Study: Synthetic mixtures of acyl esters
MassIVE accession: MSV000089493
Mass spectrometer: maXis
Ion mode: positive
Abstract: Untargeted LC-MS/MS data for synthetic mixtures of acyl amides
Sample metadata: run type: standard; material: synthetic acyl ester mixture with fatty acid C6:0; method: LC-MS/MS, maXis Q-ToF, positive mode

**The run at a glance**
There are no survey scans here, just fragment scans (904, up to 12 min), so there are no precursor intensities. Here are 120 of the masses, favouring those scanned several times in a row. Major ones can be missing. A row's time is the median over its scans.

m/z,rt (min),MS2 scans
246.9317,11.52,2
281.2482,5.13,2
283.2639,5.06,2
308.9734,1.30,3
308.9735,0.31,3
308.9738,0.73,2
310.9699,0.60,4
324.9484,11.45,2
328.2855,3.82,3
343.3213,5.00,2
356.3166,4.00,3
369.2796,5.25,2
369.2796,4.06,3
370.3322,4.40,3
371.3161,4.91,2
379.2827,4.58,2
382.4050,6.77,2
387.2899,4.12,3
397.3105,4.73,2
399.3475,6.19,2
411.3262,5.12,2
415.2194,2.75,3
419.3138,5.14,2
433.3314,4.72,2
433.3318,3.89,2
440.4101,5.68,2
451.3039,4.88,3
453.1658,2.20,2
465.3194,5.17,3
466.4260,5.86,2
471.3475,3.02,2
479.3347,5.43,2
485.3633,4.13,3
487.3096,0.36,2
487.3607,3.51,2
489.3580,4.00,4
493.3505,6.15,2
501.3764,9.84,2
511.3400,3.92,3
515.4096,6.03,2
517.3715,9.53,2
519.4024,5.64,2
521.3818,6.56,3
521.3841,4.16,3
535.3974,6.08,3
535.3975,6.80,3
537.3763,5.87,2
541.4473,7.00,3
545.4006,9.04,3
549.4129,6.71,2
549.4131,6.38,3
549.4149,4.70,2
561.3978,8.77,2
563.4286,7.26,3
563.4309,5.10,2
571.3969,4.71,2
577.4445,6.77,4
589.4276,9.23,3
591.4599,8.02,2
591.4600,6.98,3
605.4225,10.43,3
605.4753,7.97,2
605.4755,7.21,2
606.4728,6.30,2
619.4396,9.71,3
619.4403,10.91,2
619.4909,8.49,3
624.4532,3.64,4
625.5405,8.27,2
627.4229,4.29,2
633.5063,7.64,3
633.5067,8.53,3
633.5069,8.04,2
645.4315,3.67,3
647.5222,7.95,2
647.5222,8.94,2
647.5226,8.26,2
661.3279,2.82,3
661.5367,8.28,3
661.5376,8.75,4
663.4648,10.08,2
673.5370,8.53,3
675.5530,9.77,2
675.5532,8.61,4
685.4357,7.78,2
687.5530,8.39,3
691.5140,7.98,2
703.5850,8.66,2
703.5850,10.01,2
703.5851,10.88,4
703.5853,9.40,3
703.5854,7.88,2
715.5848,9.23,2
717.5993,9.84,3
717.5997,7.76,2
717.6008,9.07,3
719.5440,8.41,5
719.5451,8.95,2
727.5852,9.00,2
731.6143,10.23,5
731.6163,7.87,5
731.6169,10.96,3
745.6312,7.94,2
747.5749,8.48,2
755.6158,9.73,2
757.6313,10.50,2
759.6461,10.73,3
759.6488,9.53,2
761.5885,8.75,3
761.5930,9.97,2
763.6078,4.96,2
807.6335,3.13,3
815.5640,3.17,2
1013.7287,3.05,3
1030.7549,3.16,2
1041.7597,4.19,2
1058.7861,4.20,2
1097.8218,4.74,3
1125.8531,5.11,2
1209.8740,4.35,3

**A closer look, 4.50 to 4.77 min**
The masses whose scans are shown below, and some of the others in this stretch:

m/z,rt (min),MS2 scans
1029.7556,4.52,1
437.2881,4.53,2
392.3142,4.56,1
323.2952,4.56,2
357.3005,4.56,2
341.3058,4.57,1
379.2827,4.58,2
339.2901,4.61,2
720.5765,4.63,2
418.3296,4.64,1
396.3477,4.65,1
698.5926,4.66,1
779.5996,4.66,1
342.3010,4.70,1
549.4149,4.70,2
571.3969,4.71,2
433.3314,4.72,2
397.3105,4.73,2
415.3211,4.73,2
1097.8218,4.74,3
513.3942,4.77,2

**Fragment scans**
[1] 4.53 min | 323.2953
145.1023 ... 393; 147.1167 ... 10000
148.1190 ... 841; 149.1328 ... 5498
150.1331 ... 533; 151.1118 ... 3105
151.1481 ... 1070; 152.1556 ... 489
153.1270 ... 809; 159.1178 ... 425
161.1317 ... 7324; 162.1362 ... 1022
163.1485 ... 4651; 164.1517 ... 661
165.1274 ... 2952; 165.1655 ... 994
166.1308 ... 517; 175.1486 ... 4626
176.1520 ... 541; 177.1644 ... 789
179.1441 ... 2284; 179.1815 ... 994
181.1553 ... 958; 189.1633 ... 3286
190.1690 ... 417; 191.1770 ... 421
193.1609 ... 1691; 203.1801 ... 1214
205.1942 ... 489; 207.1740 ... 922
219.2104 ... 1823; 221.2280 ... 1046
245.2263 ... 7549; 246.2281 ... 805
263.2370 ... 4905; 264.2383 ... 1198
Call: Tentatively the lipid FA 18:2 ester of isopropanol (C21H38O2, [M+H]+). Confidence 0.63.
Peaks: 147.1167 C11H15+; 149.1328 C11H17+; 151.1118 C10H15O+; 151.1481 C11H19+; 153.1270 C10H17O+; 161.1317 C12H17+; 163.1485 C12H19+; 165.1274 C11H17O+; 175.1486 C13H19+; 177.1644 C13H21+; 205.1942 C15H25+; 207.1740 C14H23O+; 219.2104 C16H27+; 245.2263 C18H29+; 263.2370 C18H31O+ (C3H8O lost)

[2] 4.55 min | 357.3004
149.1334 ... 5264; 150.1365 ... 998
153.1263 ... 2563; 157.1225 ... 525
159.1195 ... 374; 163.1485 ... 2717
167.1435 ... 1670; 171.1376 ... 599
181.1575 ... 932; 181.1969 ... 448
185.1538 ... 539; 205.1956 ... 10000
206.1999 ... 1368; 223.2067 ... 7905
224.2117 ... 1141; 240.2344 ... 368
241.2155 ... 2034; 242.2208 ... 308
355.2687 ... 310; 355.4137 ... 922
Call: The ion is C21H41O4+. A better scan would help confirm this.

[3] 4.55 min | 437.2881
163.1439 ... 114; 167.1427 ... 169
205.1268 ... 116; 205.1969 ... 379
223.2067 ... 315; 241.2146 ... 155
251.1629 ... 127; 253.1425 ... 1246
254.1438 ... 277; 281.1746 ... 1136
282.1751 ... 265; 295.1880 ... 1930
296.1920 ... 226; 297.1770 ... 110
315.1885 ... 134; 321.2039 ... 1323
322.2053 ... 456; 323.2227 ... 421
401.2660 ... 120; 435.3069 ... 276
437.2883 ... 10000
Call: Likely formula C23H42O6 ([M+Na]+, ion C23H42NaO6+). A better scan would help confirm this. Confidence 0.88.
Peaks: 167.1427 C11H19O+; 251.1629 C15H23O3+; 253.1425 C14H21O4+; 281.1746 C16H25O4+; 295.1880 C15H28NaO4+; 321.2039 C17H30NaO4+; 437.2883 precursor

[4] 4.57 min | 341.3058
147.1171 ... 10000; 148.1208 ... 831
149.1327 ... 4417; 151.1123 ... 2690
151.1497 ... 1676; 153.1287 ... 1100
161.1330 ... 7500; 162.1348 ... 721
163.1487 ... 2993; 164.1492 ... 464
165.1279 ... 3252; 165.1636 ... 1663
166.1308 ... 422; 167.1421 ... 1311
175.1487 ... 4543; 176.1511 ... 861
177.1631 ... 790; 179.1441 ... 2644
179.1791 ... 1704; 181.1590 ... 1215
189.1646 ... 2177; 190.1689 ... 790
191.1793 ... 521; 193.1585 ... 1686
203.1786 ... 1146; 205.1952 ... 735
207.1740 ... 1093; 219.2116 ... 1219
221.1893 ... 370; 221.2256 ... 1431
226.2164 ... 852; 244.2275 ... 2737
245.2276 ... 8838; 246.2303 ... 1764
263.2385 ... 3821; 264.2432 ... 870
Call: Tentative composition C21H41O3+. Another ion of the same compound would help confirm this. Confidence 0.84.
Peaks: 147.1171 C11H15+; 149.1327 C11H17+; 151.1123 C10H15O+; 161.1330 C12H17+; 163.1487 C12H19+; 165.1279 C11H17O+; 165.1636 C12H21+; 167.1421 C11H19O+; 175.1487 C13H19+; 177.1631 C13H21+; 179.1791 C13H23+; 181.1590 C12H21O+; 221.2256 C16H29+

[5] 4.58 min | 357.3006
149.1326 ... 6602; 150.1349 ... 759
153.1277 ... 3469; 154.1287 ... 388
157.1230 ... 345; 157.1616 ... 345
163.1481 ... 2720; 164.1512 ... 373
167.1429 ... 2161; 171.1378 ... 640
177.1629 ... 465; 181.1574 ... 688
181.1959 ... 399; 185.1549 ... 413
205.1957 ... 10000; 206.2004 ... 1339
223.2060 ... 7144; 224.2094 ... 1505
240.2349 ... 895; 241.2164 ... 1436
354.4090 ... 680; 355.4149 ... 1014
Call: The ion is C21H41O4+. Confidence 1.00. Class: Fatty Acyls.
Peaks: 149.1326 C11H17+; 153.1277 C10H17O+; 163.1481 C12H19+; 167.1429 C11H19O+; 171.1378 C10H19O2+; 177.1629 C13H21+; 181.1574 C12H21O+; 223.2060 C15H27O+; 241.2164 C15H29O2+

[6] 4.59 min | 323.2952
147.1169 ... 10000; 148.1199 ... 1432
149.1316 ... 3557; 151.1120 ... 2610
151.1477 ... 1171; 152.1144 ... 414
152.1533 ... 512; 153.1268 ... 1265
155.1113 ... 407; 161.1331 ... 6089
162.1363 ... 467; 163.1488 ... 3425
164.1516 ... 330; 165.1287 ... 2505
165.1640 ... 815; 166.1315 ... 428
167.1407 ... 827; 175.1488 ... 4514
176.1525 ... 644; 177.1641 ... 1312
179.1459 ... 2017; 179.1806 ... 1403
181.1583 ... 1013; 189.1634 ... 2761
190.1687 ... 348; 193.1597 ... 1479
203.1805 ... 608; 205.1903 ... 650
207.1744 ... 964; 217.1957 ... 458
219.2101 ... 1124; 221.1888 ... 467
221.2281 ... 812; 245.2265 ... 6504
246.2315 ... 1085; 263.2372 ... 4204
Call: Tentatively the lipid FA 18:2 ester of isopropanol (C21H38O2, [M+H]+). Confidence 0.63.
Peaks: 147.1169 C11H15+; 149.1316 C11H17+; 151.1120 C10H15O+; 151.1477 C11H19+; 153.1268 C10H17O+; 161.1331 C12H17+; 163.1488 C12H19+; 165.1640 C12H21+; 177.1641 C13H21+; 181.1583 C12H21O+; 207.1744 C14H23O+; 219.2101 C16H27+; 221.1888 C15H25O+; 245.2265 C18H29+; 263.2372 C18H31O+ (C3H8O lost)

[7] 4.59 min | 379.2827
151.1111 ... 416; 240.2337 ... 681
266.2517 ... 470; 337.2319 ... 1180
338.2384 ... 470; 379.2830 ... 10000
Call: The ion is C21H40NaO4+. Another ion of the same compound would help confirm this.

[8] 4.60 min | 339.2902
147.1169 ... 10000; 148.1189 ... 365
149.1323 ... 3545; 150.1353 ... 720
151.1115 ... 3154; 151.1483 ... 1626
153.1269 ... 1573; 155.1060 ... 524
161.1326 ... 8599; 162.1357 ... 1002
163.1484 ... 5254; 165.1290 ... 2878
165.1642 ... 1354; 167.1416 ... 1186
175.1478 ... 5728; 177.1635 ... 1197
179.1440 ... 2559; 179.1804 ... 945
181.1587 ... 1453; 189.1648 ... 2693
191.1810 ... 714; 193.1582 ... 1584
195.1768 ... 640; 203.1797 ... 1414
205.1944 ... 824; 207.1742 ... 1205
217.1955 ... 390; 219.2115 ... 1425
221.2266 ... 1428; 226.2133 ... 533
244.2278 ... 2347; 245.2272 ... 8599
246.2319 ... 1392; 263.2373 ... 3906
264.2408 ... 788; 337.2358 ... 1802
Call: Likely formula C21H38O3 ([M+H]+, ion C21H39O3+). Confidence 0.99. Class: Fatty Acyls.
Peaks: 147.1169 C11H15+; 149.1323 C11H17+; 151.1115 C10H15O+; 151.1483 C11H19+; 153.1269 C10H17O+; 155.1060 C9H15O2+; 161.1326 C12H17+; 163.1484 C12H19+; 165.1642 C12H21+; 175.1478 C13H19+; 177.1635 C13H21+; 181.1587 C12H21O+; 193.1582 C13H21O+; 205.1944 C15H25+; 207.1742 C14H23O+; 221.2266 C16H29+; 263.2373 C18H31O+ (C3H8O2 lost)

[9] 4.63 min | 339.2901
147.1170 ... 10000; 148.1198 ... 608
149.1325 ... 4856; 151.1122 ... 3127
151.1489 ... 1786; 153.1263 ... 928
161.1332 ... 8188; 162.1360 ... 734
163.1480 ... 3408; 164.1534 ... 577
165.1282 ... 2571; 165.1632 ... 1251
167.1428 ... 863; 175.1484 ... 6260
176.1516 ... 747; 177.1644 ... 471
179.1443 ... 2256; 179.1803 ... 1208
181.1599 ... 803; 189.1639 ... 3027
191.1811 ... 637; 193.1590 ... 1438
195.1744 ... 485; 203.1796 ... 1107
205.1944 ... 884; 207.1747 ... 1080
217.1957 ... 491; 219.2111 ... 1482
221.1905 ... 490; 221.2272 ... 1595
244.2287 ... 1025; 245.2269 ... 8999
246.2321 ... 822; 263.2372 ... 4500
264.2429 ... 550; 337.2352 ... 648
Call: Likely formula C21H38O3 ([M+H]+, ion C21H39O3+). Confidence 0.99. Class: Fatty Acyls.
Peaks: 147.1170 C11H15+; 149.1325 C11H17+; 151.1122 C10H15O+; 153.1263 C10H17O+; 161.1332 C12H17+; 163.1480 C12H19+; 165.1632 C12H21+; 167.1428 C11H19O+; 175.1484 C13H19+; 177.1644 C13H21+; 193.1590 C13H21O+; 195.1744 C13H23O+; 205.1944 C15H25+; 207.1747 C14H23O+; 219.2111 C16H27+; 221.1905 C15H25O+; 245.2269 C18H29+; 263.2372 C18H31O+ (C3H8O2 lost)

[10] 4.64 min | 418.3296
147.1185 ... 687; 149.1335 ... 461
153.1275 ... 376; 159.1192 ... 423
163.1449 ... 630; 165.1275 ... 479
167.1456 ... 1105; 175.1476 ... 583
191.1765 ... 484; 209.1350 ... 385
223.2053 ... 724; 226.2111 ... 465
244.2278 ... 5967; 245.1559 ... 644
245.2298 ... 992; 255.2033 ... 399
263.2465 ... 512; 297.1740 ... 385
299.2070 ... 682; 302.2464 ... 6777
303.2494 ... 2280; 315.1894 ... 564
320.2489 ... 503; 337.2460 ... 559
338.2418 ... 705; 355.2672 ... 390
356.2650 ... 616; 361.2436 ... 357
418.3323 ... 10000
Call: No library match. No confident formula. By mass alone: 165.1275 C11H17O+, 153.1275 C10H17O+.

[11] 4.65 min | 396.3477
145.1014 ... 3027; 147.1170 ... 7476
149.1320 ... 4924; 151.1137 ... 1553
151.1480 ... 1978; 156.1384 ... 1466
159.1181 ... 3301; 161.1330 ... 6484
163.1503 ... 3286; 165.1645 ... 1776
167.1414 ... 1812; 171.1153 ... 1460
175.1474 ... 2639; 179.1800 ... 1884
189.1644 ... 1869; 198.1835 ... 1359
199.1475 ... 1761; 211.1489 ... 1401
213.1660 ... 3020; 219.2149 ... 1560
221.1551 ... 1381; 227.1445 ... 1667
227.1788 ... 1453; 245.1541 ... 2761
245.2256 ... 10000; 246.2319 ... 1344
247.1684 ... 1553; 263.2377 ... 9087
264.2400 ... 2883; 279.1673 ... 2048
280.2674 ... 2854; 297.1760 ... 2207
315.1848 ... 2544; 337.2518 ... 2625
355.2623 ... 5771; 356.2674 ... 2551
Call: Tentative composition C24H46NO3+.

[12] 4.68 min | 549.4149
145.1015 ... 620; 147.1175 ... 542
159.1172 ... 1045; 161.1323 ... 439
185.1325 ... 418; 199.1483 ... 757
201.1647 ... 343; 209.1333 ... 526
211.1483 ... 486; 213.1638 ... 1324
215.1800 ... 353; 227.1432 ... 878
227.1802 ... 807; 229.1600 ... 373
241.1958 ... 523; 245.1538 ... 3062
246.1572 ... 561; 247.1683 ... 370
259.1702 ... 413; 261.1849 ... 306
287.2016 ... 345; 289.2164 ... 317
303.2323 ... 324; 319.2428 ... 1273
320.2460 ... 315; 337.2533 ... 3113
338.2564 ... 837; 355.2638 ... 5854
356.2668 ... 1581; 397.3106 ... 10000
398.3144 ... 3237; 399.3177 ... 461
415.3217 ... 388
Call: Likely formula C33H56O6 ([M+H]+, ion C33H57O6+). Much of the strong signal is not assigned to this ion.

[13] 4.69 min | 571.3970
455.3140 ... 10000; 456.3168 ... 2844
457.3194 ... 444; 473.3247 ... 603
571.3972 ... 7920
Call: Appears at about the same time as scan 12, and the two masses fit one molecule, C33H56O6, as [M+H]+ there and [M+Na]+ here. The ion is then C33H56NaO6+.
Peaks: 455.3140 C27H44NaO4+; 571.3972 precursor

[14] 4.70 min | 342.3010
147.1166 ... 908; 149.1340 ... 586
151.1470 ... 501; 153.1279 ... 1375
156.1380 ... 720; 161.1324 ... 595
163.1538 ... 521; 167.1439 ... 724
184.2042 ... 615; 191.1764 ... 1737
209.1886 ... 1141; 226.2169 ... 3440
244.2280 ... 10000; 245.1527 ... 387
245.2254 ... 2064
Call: Likely formula C20H39NO3 ([M+H]+, ion C20H40NO3+).

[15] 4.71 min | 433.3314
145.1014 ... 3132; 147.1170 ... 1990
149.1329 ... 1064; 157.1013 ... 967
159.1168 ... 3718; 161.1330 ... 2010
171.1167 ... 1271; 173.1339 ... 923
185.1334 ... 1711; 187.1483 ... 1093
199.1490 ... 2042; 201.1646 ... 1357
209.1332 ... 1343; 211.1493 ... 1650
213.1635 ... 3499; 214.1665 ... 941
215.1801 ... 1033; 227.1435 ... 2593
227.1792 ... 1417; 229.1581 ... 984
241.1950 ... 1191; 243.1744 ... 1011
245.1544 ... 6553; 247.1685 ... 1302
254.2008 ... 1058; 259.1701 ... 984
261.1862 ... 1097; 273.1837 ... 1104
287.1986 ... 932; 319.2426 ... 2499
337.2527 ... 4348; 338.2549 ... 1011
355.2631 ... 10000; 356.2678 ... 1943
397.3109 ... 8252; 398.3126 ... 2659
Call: The ion is C27H45O4+. Confidence 0.98. Class: Steroids and steroid derivatives.
Peaks: 145.1014 C11H13+; 147.1170 C11H15+; 149.1329 C11H17+; 157.1013 C12H13+; 159.1168 C12H15+; 161.1330 C12H17+; 171.1167 C13H15+; 187.1483 C14H19+; 213.1635 C16H21+; 227.1435 C16H19O+; 227.1792 C17H23+; 229.1581 C16H21O+; 241.1950 C18H25+; 243.1744 C17H23O+; 247.1685 C16H23O2+; 273.1837 C18H25O2+; 287.1986 C19H27O2+; 319.2426 C24H31+; 337.2527 C24H33O+; 355.2631 C24H35O2+; 397.3109 C27H41O2+ (2 H2O lost)
Chance of each structure for C27H46O5 [M+H-H2O]+: CC(C)OC(=O)CCC(C)C1CCC2C3C(O)CC4CC(O)CCC4(C)C3CC(O)C12C 0.39; CCCOC(=O)CCC(C)C1CCC2C3C(O)CC4CC(O)CCC4(C)C3CC(O)C12C 0.12; CC(C)OC1CC2CC(O)CCC2(C)C2CC(O)C3(C)C(C(C)CCC(=O)O)CCC3C12 0.04; CC(C)OC1CCC2(C)C(C1)CC(O)C1C2CC(O)C2(C)C(C(C)CCC(=O)O)CCC12 0.04; none of these 0.41

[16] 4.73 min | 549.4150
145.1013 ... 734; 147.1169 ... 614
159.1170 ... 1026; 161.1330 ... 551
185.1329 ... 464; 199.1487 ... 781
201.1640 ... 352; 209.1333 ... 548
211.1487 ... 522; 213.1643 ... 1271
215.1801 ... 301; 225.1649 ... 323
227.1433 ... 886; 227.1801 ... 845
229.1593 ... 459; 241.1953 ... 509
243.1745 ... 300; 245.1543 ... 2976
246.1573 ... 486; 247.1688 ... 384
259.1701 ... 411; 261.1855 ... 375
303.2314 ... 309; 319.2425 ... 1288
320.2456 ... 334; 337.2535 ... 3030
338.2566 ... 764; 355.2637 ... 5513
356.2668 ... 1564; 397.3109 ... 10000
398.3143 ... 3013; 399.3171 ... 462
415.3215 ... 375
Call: Likely formula C33H56O6 ([M+H]+, ion C33H57O6+). Much of the strong signal is not assigned to this ion.

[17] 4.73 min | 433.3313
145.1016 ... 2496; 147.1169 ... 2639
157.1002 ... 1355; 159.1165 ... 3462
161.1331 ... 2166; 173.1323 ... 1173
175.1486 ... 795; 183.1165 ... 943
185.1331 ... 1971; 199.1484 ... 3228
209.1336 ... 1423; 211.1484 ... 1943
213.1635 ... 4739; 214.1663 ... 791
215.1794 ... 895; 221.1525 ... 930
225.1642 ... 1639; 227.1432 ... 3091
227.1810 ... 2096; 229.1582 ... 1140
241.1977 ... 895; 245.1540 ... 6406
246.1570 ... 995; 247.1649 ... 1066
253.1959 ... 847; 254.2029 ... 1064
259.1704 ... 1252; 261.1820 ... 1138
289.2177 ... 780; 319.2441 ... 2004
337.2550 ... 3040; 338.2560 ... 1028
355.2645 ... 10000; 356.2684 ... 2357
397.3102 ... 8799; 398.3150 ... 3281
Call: The ion is C27H45O4+. Confidence 0.98. Class: Steroids and steroid derivatives.
Peaks: 145.1016 C11H13+; 147.1169 C11H15+; 157.1002 C12H13+; 159.1165 C12H15+; 161.1331 C12H17+; 173.1323 C13H17+; 175.1486 C13H19+; 183.1165 C14H15+; 185.1331 C14H17+; 199.1484 C15H19+; 211.1484 C16H19+; 213.1635 C16H21+; 215.1794 C16H23+; 221.1525 C14H21O2+; 225.1642 C17H21+; 227.1432 C16H19O+; 229.1582 C16H21O+; 245.1540 C16H21O2+; 254.2029 C19H26+•; 397.3102 C27H41O2+ (2 H2O lost)
Chance of each structure for C27H46O5 [M+H-H2O]+: CC(C)OC(=O)CCC(C)C1CCC2C3C(O)CC4CC(O)CCC4(C)C3CC(O)C12C 0.39; CCCOC(=O)CCC(C)C1CCC2C3C(O)CC4CC(O)CCC4(C)C3CC(O)C12C 0.12; CC(C)OC1CC2CC(O)CCC2(C)C2CC(O)C3(C)C(C(C)CCC(=O)O)CCC3C12 0.04; CC(C)OC1CCC2(C)C(C1)CC(O)C1C2CC(O)C2(C)C(C(C)CCC(=O)O)CCC12 0.04; none of these 0.41

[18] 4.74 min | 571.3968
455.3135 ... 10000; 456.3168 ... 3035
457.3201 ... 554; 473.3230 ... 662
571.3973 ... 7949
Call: Elutes with scan 12, and the two masses fit one molecule, C33H56O6, as [M+H]+ there and [M+Na]+ here. The ion is then C33H56NaO6+.
Peaks: 455.3135 C27H44NaO4+; 473.3230 C27H46NaO5+ (C6H10O lost); 571.3973 precursor

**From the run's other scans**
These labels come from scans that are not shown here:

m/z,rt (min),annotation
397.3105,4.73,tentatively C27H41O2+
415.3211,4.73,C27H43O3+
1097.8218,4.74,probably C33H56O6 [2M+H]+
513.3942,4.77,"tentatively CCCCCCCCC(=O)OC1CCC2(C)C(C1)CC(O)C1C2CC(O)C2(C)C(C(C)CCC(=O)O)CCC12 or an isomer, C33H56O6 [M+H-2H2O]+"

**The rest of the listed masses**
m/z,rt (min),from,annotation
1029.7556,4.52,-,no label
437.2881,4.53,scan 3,probably C23H42O6 [M+Na]+
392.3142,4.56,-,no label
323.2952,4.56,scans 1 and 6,"tentatively FA 18:2 ester of isopropanol, C21H38O2 [M+H]+"
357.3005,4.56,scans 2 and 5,probably C21H41O4+
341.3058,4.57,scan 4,tentatively C21H41O3+
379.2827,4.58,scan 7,probably C21H40NaO4+
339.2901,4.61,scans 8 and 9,probably C21H38O3 [M+H]+
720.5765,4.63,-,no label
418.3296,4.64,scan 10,no label
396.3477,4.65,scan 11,tentatively C24H46NO3+
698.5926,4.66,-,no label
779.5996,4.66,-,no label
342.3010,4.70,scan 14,probably C20H39NO3 [M+H]+
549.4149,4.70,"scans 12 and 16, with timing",probably [M+H]+ of the molecule that gives 513.3942 (C33H56O6)
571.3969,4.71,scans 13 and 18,probably C33H56O6 [M+Na]+
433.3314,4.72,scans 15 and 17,C27H45O4+

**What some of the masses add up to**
- At 4.77 min, 2 masses probably come from one molecule, tentatively CCCCCCCCC(=O)OC1CCC2(C)C(C1)CC(O)C1C2CC(O)C2(C)C(C(C)CCC(=O)O)CCC12 or an isomer (C33H56O6): 513.3942 [M+H-2H2O]+ and 549.4149 [M+H]+.